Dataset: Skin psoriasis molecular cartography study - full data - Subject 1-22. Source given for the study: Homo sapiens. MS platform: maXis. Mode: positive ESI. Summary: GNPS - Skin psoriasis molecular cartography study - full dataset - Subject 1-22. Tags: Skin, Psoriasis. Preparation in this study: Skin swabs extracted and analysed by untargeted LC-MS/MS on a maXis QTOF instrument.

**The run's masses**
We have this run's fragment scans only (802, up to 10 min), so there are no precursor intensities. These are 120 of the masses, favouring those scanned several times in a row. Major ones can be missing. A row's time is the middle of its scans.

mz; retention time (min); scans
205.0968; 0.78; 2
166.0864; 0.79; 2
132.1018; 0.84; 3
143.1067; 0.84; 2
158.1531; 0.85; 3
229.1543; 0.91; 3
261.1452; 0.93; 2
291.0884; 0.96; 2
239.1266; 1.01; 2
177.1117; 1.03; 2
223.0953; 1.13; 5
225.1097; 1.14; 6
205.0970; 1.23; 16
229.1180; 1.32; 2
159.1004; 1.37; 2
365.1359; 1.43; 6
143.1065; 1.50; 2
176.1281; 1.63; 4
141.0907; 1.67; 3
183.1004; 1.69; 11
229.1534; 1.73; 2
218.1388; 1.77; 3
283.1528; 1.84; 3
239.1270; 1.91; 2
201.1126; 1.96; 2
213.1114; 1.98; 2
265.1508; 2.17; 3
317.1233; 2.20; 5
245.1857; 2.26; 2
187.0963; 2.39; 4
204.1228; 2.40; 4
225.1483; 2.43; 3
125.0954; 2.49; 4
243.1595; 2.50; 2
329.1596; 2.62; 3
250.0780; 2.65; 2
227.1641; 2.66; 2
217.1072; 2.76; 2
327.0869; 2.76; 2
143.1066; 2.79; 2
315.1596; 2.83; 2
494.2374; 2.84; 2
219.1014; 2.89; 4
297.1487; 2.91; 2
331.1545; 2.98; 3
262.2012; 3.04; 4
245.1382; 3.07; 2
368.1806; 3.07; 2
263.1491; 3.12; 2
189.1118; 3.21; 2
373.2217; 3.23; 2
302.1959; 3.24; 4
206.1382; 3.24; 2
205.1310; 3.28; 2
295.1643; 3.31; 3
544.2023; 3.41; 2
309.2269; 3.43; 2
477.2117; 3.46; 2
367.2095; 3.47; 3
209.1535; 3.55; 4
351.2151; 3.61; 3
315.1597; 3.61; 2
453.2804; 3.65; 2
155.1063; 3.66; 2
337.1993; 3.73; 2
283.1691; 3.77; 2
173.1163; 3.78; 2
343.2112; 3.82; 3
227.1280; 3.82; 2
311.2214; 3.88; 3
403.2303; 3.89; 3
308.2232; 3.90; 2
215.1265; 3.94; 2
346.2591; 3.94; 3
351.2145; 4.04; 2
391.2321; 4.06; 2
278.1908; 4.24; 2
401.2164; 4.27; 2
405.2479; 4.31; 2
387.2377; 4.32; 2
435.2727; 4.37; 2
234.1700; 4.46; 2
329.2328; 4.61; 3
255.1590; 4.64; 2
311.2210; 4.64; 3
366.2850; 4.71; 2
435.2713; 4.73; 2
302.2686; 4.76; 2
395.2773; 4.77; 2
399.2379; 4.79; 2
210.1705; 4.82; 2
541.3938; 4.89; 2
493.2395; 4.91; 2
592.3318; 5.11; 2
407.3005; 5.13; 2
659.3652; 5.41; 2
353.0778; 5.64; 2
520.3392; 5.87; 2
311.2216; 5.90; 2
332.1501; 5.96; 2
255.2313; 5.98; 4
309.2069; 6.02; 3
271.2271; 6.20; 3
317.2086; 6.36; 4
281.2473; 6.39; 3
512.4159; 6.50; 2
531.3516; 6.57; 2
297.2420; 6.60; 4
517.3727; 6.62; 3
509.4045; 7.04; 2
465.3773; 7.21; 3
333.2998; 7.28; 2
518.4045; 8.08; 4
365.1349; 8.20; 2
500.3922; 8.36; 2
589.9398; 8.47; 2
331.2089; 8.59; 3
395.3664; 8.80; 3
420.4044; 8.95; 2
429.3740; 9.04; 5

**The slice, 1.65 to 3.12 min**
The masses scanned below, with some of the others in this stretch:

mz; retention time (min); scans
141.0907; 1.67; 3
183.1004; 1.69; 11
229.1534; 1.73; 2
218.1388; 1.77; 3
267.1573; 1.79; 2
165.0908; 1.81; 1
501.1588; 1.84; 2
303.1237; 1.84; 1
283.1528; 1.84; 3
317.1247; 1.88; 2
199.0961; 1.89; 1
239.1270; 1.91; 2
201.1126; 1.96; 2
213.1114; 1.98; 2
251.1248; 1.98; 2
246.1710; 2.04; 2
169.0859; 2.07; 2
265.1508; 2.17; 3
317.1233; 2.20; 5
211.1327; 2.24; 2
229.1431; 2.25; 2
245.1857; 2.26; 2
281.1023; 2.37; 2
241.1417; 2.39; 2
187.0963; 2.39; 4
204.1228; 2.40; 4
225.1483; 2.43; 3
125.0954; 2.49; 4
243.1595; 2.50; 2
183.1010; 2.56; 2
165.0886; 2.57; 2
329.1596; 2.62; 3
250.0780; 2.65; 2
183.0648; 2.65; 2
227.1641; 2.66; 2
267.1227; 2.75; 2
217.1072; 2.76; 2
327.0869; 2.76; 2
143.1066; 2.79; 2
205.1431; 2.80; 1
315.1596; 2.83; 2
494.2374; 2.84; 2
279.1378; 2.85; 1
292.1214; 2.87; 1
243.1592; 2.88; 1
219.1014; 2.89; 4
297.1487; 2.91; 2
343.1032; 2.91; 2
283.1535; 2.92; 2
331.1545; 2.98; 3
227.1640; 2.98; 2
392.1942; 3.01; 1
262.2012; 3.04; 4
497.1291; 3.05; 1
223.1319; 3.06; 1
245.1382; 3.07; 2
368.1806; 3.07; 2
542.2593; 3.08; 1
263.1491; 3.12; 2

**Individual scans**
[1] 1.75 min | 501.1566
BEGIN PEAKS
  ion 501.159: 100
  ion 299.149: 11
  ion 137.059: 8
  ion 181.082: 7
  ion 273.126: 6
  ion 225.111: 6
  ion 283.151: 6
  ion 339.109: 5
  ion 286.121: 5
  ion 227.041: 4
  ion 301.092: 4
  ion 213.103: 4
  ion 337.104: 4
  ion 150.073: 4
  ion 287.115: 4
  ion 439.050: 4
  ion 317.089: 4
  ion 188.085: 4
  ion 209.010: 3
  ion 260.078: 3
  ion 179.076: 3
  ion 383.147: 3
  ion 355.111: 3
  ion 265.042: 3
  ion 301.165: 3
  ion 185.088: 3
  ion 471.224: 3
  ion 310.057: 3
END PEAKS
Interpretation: Ion formula probably C20H30NaO13+. This ion alone may not settle the call. (p = 0.72).
Peak formulas, by exact mass: m/z 137.059 C8H9O2+ | m/z 181.082 C8H14NaO3+ | m/z 225.111 C12H17O4+ | m/z 283.151 C13H24NaO5+ | m/z 286.121 C17H18O4+• | m/z 299.149 C15H23O6+ | m/z 301.092 C13H17O8+ | m/z 301.165 C15H25O6+ | m/z 501.159 C20H30NaO13+ precursor

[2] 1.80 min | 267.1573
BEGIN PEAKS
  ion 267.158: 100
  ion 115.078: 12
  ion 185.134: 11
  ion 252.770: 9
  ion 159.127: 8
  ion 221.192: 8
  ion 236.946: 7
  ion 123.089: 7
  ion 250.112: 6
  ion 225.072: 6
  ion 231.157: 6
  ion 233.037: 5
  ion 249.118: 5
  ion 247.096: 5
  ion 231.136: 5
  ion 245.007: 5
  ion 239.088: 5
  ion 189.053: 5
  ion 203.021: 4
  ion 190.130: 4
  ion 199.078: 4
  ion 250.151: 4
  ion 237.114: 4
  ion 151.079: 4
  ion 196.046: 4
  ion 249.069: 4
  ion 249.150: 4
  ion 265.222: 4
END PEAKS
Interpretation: Ion formula probably C15H23O4+. A better scan would help confirm this.

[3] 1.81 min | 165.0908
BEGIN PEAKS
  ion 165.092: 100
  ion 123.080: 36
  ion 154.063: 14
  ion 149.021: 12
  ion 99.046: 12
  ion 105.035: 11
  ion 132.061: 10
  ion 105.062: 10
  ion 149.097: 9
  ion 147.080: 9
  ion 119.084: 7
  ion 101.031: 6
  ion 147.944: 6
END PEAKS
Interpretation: Likely formula C10H12O2 ([M+H]+, ion C10H13O2+).

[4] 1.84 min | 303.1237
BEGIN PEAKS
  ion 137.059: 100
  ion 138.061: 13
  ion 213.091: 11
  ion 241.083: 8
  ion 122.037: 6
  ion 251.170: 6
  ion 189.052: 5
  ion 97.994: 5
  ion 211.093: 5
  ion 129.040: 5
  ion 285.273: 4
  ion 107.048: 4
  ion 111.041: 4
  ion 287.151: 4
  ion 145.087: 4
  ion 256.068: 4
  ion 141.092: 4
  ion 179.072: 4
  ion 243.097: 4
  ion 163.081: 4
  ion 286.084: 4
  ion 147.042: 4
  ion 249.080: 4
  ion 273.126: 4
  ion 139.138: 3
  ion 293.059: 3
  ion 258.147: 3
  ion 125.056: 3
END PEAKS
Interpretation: Ion formula probably C17H19O5+. (p = 0.63).
Peak formulas, by exact mass: m/z 137.059 C8H9O2+ | m/z 213.091 C14H13O2+

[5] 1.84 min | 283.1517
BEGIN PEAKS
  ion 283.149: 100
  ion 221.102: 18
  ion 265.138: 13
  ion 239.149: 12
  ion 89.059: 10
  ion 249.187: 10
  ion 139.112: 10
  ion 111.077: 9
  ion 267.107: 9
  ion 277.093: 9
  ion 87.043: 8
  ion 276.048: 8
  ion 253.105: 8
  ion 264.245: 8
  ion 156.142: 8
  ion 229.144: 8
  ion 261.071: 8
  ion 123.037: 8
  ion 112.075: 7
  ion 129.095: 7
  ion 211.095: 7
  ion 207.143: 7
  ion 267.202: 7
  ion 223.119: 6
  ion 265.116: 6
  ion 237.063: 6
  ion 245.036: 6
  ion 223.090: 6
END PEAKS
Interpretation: Low-mass fragments fit 89.059 C4H9O2+, 87.043 C4H7O2+. No formula scored well. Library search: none.

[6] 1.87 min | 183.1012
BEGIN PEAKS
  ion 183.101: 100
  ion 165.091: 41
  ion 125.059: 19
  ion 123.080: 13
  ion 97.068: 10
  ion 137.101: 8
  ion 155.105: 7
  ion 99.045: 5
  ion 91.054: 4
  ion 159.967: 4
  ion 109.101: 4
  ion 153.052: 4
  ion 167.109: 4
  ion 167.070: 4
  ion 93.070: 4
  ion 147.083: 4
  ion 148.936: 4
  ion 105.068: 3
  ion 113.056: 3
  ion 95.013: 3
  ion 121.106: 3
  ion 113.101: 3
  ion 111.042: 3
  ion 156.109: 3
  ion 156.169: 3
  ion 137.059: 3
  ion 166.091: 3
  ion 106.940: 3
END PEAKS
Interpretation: Likely formula C10H14O3 ([M+H]+, ion C10H15O3+). (p = 0.90).
Peak formulas, by exact mass: m/z 91.054 C7H7+ | m/z 93.070 C7H9+ | m/z 95.013 C5H3O2+ | m/z 99.045 C5H7O2+ | m/z 109.101 C8H13+ | m/z 123.080 C8H11O+ | m/z 125.059 C7H9O2+ | m/z 137.059 C8H9O2+ | m/z 155.105 C9H15O2+ | m/z 165.091 C10H13O2+ | m/z 167.070 C9H11O3+ | m/z 183.101 C10H15O3+ precursor

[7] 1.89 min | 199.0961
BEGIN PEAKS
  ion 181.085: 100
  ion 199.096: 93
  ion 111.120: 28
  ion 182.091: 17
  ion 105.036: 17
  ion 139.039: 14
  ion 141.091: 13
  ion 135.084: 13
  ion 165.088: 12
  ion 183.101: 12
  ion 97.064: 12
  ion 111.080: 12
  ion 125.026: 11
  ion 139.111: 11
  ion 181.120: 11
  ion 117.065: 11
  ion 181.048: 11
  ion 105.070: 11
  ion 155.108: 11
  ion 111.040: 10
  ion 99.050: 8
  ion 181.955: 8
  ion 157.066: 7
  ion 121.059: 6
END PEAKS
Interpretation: Likely formula C10H14O4 ([M+H]+, ion C10H15O4+). (p = 0.79).
Peak formulas, by exact mass: m/z 97.064 C6H9O+ | m/z 105.070 C8H9+ | m/z 111.080 C7H11O+ | m/z 139.039 C7H7O3+ | m/z 141.091 C8H13O2+ | m/z 181.085 C10H13O3+ | m/z 199.096 C10H15O4+ precursor
Chance of each structure for C10H14O4 [M+H]+: CC1OC=C(C(=O)O)C2C(O)CCC12 (0.17) | 2-[4-(3-hydroxybutyl)furan-2-yl]acetic acid, CC(O)CCc1coc(CC(=O)O)c1 (0.06) | 2-butyl-4-(hydroxymethyl)uran-3-carboxylic acid, CCCCc1occ(CO)c1C(=O)O (0.03) | not listed (0.74)

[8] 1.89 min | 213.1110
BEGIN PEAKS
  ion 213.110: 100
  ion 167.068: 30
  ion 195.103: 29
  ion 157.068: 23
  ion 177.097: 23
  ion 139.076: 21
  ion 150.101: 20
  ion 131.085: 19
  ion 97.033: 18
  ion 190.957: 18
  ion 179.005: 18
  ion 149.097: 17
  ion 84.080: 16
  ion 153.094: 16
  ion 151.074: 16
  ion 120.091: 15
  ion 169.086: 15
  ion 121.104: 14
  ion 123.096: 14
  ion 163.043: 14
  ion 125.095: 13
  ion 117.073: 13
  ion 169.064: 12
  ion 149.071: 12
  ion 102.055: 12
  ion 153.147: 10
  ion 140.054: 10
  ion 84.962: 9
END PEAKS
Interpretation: Losses from the precursor: C2H6O to 167.068. Low-mass fragments fit 149.097 C10H13O+, 84.080 C5H10N+. No formula scored well. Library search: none.

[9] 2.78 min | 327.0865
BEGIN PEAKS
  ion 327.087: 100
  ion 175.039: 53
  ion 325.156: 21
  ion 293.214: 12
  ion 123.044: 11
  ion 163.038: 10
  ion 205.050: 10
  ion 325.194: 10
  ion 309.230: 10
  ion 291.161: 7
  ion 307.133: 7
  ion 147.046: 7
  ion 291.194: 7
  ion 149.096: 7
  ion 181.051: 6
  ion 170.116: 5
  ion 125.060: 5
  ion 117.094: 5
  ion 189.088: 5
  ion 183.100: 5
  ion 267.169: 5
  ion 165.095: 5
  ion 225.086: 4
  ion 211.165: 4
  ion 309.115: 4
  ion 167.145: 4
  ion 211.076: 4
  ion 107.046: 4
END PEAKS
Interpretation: Ion formula probably C18H15O6+.

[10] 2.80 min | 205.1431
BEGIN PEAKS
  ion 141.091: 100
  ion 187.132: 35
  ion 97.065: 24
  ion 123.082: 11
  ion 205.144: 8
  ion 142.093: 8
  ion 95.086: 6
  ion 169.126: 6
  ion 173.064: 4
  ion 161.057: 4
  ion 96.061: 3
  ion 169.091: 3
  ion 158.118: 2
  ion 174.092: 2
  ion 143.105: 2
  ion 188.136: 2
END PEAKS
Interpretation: Likely formula C10H20O4 ([M+H]+, ion C10H21O4+). A better scan would help confirm this. (p = 0.92).
Peak formulas, by exact mass: m/z 95.086 C7H11+ | m/z 97.065 C6H9O+ | m/z 141.091 C8H13O2+ | m/z 187.132 C10H19O3+ | m/z 205.144 C10H21O4+ precursor

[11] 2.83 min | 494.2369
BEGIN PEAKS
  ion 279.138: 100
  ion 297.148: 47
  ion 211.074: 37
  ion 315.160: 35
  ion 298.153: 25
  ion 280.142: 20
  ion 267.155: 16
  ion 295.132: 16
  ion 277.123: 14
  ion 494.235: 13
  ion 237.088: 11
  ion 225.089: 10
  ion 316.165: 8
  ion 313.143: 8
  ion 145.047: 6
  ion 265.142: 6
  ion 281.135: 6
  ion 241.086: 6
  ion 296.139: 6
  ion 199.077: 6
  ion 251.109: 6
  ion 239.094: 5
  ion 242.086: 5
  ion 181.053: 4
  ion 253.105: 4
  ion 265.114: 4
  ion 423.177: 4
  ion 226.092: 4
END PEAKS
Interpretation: Ion formula probably C25H36NO9+. A better scan would help confirm this. Some main peaks are unassigned, so the spectrum may be mixed.

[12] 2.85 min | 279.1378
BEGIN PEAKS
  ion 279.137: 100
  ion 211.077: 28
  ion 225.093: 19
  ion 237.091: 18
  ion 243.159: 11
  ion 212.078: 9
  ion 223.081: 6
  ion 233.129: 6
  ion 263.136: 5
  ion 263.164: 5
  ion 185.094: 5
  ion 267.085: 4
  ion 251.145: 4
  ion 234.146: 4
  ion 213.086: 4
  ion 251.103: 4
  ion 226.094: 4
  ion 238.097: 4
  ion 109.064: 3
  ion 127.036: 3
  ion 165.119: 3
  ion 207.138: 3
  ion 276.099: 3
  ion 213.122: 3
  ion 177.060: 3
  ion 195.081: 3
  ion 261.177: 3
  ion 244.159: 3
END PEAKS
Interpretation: Composition C19H19O2+; not identified further. A better scan would help confirm this.

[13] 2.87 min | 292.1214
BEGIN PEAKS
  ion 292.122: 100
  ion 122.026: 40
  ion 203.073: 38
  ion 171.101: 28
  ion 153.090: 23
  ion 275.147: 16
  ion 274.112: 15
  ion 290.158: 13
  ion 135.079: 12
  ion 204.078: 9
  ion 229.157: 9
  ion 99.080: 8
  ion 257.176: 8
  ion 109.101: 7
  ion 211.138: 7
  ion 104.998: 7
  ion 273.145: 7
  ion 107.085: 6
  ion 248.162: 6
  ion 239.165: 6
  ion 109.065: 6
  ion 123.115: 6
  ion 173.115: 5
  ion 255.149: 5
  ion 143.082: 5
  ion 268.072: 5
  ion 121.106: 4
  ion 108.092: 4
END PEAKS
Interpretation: Ion formula probably C12H22NO5S+. (p = 0.88).
Peak formulas, by exact mass: m/z 99.080 C6H11O+ | m/z 107.085 C8H11+ | m/z 109.065 C7H9O+ | m/z 109.101 C8H13+ | m/z 122.026 C3H8NO2S+ | m/z 123.115 C9H15+ | m/z 135.079 C9H11O+ | m/z 153.090 C9H13O2+ | m/z 171.101 C9H15O3+ | m/z 203.073 C9H15O3S+ | m/z 292.122 C12H22NO5S+ precursor
Chance of each structure for C12H21NO5S [M+H]+: COC(=O)CS(=O)(=O)N1CCC2(O)CCCCC2C1 (0.06) | O=C(O)CCCCCCCC(=O)NC(CS)C(=O)O (in silico) (0.05) | not listed (0.89)

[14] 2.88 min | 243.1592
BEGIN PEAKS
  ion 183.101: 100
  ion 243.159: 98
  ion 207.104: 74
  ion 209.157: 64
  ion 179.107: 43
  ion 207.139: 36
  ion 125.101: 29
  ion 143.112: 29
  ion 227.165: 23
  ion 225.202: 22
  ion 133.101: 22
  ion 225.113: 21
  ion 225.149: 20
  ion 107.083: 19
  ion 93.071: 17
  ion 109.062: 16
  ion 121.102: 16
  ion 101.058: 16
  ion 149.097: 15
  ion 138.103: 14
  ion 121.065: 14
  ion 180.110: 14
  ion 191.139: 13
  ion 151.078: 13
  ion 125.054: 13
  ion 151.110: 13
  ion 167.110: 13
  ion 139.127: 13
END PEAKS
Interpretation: Ion formula probably C13H23O4+.

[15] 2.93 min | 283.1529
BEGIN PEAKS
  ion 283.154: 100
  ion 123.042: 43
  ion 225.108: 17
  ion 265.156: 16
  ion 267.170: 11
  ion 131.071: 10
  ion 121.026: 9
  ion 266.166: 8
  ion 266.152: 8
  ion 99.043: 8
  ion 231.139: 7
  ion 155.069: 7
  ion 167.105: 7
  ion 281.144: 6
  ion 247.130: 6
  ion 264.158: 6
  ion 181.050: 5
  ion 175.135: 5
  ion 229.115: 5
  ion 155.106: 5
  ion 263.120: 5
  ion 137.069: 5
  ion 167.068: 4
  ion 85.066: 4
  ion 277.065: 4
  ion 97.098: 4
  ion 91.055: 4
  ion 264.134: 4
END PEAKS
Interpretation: Ion formula probably C15H23O5+.

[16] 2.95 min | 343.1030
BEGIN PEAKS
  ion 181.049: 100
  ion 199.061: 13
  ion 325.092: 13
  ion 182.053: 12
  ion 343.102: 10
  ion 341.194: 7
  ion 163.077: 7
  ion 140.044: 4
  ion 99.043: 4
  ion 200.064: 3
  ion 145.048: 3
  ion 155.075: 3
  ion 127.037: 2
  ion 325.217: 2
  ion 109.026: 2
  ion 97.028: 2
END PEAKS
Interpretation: Ion formula probably C15H19O9+. A better scan would help confirm this. (p = 0.81).
Peak formulas, by exact mass: m/z 181.049 C9H9O4+ | m/z 325.092 C15H17O8+ | m/z 343.102 C15H19O9+ precursor

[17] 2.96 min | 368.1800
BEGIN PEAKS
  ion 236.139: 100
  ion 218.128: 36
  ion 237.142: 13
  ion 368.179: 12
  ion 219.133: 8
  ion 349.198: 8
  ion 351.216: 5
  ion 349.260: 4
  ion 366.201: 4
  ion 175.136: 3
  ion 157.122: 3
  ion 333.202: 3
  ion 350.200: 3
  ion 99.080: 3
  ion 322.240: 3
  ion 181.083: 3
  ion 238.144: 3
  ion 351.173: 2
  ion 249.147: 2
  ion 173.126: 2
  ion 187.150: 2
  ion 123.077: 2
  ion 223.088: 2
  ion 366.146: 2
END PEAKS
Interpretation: Likely formula C17H25N3O6 ([M+H]+, ion C17H26N3O6+). (p = 0.89).
Peak formulas, by exact mass: m/z 218.128 C12H16N3O+ | m/z 236.139 C12H18N3O2+ | m/z 368.179 C17H26N3O6+ precursor
Chance of each structure for C17H25N3O6 [M+H]+: CCCCCC(O)c1cnc2ccn(C3OC(CO)C(O)C3O)c(=O)n12 (in silico) (0.15) | not listed (0.85)

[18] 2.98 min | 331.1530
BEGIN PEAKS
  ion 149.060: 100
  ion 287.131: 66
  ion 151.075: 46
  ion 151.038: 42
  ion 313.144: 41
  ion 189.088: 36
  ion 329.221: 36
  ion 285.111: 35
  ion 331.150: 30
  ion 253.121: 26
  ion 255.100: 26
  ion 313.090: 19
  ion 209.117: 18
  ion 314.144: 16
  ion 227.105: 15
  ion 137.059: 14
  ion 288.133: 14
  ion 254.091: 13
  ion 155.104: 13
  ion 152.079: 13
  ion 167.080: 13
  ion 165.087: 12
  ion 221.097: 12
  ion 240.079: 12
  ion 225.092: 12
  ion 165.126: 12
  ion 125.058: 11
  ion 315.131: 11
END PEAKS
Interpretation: Likely formula C19H22O5 ([M+H]+, ion C19H23O5+). (p = 0.81).
Peak formulas, by exact mass: m/z 137.059 C8H9O2+ | m/z 149.060 C9H9O2+ | m/z 151.038 C8H7O3+ | m/z 151.075 C9H11O2+ | m/z 165.126 C11H17O+ | m/z 209.117 C12H17O3+ | m/z 221.097 C16H13O+ | m/z 227.105 C15H15O2+ | m/z 240.079 C15H12O3+• | m/z 253.121 C17H17O2+ | m/z 255.100 C16H15O3+ | m/z 285.111 C17H17O4+ | m/z 313.144 C19H21O4+ | m/z 331.150 C19H23O5+ precursor

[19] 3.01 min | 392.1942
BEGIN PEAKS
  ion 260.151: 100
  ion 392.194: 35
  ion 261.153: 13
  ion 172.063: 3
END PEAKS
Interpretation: Likely magnesium adduct ion: MgC16H33N2O5Cl+. (p = 0.54)

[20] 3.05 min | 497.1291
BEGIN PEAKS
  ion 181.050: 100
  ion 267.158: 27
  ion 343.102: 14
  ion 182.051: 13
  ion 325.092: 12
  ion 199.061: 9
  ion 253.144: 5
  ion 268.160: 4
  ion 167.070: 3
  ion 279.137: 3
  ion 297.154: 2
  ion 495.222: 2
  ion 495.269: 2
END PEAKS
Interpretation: Likely formula C22H24O13 ([M+H]+, ion C22H25O13+). (p = 0.99). Class: Tannins.
Peak formulas, by exact mass: m/z 181.050 C9H9O4+ | m/z 253.144 C14H21O4+ | m/z 325.092 C15H17O8+ | m/z 343.102 C15H19O9+
Chance of each structure for C22H24O13 [M+H]+: COc1cc(C(=O)OCC2OC(Oc3ccc(O)c(C(=O)O)c3)C(O)C(O)C2O)cc(OC)c1O (0.24) | not listed (0.76)

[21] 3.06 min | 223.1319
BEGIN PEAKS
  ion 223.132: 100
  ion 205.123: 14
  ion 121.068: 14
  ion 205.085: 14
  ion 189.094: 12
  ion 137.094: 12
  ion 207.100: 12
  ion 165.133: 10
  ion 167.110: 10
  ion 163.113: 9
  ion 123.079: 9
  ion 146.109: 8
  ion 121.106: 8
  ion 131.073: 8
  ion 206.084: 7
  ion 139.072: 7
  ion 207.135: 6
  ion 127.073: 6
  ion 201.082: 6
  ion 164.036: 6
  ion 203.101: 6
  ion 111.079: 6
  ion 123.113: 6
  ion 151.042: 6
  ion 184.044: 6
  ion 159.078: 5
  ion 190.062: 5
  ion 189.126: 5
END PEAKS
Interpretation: Ion formula probably C13H19O3+.

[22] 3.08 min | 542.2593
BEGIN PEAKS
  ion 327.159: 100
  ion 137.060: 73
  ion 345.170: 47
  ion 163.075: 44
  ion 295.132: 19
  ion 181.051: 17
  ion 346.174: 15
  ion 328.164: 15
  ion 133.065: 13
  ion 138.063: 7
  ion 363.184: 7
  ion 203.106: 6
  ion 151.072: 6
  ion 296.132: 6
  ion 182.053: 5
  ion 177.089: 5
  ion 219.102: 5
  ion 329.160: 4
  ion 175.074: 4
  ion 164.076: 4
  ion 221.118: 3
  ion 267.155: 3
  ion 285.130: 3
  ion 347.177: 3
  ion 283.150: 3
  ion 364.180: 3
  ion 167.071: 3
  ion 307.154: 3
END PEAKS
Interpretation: Composition C26H40NO11+; not identified further. (p = 0.99). Class: Lignan glycosides.
Peak formulas, by exact mass: m/z 133.065 C9H9O+ | m/z 137.060 C8H9O2+ | m/z 163.075 C10H11O2+ | m/z 175.074 C11H11O2+ | m/z 181.051 C12H7NO+• | m/z 203.106 C13H15O2+ | m/z 219.102 C13H15O3+ | m/z 295.132 C19H19O3+ | m/z 296.132 C11H22NO8+ | m/z 329.160 C16H25O7+ | m/z 345.170 C20H25O5+

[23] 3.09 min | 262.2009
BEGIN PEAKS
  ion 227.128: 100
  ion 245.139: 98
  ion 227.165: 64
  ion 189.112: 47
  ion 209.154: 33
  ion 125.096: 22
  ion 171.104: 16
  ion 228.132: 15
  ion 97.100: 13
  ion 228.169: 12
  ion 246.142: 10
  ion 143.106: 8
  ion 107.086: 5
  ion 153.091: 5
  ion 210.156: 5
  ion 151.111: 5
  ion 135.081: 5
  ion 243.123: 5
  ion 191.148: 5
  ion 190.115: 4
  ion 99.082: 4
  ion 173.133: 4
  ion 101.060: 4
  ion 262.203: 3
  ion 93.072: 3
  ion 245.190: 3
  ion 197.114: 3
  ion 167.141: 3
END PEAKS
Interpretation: Composition C13H28NO4+; not identified further. A better scan would help confirm this. Some main peaks are unassigned, so the spectrum may be mixed.

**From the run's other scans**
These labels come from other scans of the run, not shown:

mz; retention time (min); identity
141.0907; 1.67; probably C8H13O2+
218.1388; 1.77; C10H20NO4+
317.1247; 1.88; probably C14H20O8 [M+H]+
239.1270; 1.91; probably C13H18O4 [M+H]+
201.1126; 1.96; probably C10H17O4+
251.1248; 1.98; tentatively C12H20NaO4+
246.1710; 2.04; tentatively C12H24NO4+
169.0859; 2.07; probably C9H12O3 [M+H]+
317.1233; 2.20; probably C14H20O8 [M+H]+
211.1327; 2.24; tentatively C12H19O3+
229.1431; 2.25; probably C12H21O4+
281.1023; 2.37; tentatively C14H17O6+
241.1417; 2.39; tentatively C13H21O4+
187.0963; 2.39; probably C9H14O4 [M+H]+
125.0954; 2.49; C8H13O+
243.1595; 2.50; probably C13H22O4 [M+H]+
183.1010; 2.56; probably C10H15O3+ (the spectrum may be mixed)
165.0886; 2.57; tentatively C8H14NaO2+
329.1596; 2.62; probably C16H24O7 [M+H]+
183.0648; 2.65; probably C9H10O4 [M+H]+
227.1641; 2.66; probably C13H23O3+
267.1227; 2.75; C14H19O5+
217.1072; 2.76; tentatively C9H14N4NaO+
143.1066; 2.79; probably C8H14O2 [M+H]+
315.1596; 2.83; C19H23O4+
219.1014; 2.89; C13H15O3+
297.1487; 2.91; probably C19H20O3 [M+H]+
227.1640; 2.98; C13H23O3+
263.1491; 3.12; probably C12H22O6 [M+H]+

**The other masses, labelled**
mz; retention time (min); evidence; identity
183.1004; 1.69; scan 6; probably C10H14O3 [M+H]+
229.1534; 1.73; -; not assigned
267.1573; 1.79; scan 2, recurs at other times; tentatively C15H23O4+ (perhaps background, or a peak's tail)
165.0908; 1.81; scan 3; probably C10H12O2 [M+H]+
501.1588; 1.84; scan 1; tentatively C20H30NaO13+
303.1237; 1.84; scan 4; tentatively C17H19O5+
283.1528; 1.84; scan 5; not assigned
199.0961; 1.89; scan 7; probably C10H14O4 [M+H]+
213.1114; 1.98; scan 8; not assigned
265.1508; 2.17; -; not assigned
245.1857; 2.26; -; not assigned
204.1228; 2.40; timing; probably [M+NH4]+ of the molecule that gives 187.0963 (C9H14O4)
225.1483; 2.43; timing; probably [M+H-H2O]+ of the molecule that gives 243.1595 (C13H22O4)
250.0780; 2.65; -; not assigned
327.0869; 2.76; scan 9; tentatively C18H15O6+
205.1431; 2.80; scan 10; probably C10H20O4 [M+H]+
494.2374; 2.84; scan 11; tentatively C25H36NO9+ (the spectrum may be mixed)
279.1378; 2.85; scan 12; probably C19H19O2+
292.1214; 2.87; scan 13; tentatively C12H22NO5S+
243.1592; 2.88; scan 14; tentatively C13H23O4+
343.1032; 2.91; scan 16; tentatively C15H19O9+
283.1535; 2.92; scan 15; tentatively C15H23O5+
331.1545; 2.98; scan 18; probably C19H22O5 [M+H]+
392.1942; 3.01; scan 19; probably a magnesium adduct ion
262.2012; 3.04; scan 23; probably C13H28NO4+ (the spectrum may be mixed)
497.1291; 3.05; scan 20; probably C22H24O13 [M+H]+
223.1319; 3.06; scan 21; tentatively C13H19O3+
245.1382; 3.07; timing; probably [M+H-H2O]+ of the molecule that gives 263.1491 (C12H22O6)
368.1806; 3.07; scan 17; probably C17H25N3O6 [M+H]+
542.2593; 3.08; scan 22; C26H40NO11+

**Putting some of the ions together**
- At 2.39 min, 2 masses probably come from one molecule, C9H14O4: 187.0963 [M+H]+ and 204.1228 [M+NH4]+.
- At 2.50 min, 2 masses probably come from one molecule, C13H22O4: 243.1595 [M+H]+ and 225.1483 [M+H-H2O]+.
- At 3.12 min, 2 masses probably come from one molecule, C12H22O6: 263.1491 [M+H]+ and 245.1382 [M+H-H2O]+.